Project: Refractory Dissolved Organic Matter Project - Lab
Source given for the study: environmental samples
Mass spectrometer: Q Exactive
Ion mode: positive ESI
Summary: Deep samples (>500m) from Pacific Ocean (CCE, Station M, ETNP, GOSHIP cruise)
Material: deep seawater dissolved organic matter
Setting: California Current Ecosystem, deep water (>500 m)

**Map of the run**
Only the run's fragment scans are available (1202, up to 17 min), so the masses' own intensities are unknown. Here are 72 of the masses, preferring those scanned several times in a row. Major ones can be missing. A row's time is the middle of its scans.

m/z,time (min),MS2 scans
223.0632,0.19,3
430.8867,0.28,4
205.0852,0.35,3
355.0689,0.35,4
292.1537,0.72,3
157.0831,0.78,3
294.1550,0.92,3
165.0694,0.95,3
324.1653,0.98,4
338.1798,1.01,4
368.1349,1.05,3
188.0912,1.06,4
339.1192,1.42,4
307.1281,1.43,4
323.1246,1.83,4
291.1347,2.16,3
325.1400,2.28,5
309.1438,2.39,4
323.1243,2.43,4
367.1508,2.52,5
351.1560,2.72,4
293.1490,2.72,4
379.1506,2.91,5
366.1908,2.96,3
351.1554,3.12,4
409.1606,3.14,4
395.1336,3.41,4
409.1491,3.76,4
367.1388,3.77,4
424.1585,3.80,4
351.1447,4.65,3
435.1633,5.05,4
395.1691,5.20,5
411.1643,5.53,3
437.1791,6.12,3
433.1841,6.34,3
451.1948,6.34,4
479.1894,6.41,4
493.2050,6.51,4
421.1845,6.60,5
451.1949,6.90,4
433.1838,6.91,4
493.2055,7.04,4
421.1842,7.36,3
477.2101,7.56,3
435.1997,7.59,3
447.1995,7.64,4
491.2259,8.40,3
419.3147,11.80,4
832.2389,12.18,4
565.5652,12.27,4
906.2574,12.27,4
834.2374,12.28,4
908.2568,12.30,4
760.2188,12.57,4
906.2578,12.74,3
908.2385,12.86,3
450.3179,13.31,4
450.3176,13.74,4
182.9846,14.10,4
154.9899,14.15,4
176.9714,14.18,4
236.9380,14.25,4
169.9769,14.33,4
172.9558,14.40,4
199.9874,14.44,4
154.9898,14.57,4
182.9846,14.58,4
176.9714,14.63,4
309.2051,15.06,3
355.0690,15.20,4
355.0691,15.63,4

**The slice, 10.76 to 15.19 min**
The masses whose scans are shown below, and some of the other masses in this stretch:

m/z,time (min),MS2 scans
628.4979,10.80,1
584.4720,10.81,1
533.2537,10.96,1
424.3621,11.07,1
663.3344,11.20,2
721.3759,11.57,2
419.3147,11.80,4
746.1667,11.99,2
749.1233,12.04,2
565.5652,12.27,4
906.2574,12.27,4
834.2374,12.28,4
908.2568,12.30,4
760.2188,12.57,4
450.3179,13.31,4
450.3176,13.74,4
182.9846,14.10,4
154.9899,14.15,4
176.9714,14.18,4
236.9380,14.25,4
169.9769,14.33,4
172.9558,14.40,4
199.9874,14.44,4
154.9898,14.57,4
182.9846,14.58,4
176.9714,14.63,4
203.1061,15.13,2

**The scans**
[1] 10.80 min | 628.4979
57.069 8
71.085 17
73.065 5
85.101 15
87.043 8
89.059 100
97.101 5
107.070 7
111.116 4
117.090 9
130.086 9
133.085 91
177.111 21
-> Composition C32H70NO10+; not identified further. Class: Organooxygen compounds.
Annotated peaks:
- 57.069 C4H9+
- 71.085 C5H11+
- 73.065 C4H9O+
- 85.101 C6H13+
- 87.043 C4H7O2+
- 89.059 C4H9O2+
- 97.101 C7H13+
- 107.070 C4H11O3+
- 111.116 C8H15+
- 117.090 C6H13O2+
- 133.085 C6H13O3+
- 177.111 C8H17O4+

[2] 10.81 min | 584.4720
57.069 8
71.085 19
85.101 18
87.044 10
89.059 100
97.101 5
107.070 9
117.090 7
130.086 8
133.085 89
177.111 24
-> Composition C30H66NO9+; not identified further. Class: Organooxygen compounds.
Annotated peaks:
- 57.069 C4H9+
- 71.085 C5H11+
- 85.101 C6H13+
- 87.044 C4H7O2+
- 89.059 C4H9O2+
- 97.101 C7H13+
- 107.070 C4H11O3+
- 117.090 C6H13O2+
- 133.085 C6H13O3+
- 177.111 C8H17O4+

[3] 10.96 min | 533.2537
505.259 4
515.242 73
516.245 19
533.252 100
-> Ion formula probably C33H33N4O3+.
Annotated peaks:
- 505.259 C32H33N4O2+ (CO lost)
- 515.242 C33H31N4O2+ (H2O lost)
- 533.252 C33H33N4O3+ (precursor)

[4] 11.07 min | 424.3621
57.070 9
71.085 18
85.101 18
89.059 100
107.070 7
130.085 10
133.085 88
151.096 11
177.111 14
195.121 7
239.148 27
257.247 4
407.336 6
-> [M+NH4]+ of C22H46O6; a weak lead is Laureth-5, CCCCCCCCCCCCOCCOCCOCCOCCOCCO or something close to it. Class: Organooxygen compounds.
Annotated peaks:
- 57.070 C4H9+
- 71.085 C5H11+
- 85.101 C6H13+
- 107.070 C4H11O3+
- 151.096 C6H15O4+
- 195.121 C8H19O5+
- 239.148 C10H23O6+
- 407.336 C22H47O6+ (NH3 lost)

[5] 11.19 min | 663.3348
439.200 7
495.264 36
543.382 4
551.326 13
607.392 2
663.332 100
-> Tentative formulas, best first: C39H53O5P2+ 0.09.

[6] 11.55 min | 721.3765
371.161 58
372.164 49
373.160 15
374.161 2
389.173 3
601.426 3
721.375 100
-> Tentative formulas, best first: C37H54N4NaO9+ 0.10.

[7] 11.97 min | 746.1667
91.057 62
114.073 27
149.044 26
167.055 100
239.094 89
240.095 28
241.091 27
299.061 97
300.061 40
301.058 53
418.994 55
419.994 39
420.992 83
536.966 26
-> By mass alone: 149.044 C5H9O5+.

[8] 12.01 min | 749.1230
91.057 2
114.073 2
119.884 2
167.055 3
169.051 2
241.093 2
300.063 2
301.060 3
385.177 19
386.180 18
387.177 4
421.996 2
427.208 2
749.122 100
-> By mass alone: 167.055 C6H7N4O2+.

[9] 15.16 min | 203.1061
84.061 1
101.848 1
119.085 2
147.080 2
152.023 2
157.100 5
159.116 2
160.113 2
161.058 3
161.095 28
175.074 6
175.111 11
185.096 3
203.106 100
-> Composition C13H15O2+; not identified further.
Annotated peaks:
- 119.085 C9H11+ (C4H4O2 lost)
- 147.080 C10H11O+ (C3H4O lost)
- 157.100 C12H13+ (CH2O2 lost)
- 159.116 C12H15+ (CO2 lost)
- 161.058 C10H9O2+ (C3H6 lost)
- 161.095 C11H13O+ (C2H2O lost)
- 175.074 C11H11O2+ (C2H4 lost)
- 175.111 C12H15O+ (CO lost)
- 185.096 C13H13O+ (H2O lost)
- 203.106 C13H15O2+ (precursor)

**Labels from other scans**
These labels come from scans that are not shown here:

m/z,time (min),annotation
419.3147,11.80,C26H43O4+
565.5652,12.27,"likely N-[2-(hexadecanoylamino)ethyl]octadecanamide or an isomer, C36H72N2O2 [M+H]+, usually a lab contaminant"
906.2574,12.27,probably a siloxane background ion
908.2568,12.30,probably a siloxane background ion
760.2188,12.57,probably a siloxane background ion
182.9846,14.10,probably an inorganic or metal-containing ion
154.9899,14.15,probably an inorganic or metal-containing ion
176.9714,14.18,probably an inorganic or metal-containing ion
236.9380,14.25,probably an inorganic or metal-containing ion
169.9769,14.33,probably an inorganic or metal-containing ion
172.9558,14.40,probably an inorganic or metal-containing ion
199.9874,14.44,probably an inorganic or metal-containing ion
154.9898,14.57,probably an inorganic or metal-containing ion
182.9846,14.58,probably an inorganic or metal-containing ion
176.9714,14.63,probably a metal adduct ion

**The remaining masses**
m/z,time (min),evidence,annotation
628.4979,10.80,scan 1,C32H70NO10+
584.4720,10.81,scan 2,C30H66NO9+
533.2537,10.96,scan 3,tentatively C33H33N4O3+
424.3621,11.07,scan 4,"tentatively Laureth-5 or an isomer, C22H46O6 [M+NH4]+, usually a lab contaminant"
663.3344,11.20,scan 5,unlabelled
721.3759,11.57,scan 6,unlabelled
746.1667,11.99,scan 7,unlabelled
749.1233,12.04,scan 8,unlabelled
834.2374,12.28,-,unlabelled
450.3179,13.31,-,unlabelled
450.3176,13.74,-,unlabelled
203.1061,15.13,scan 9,C13H15O2+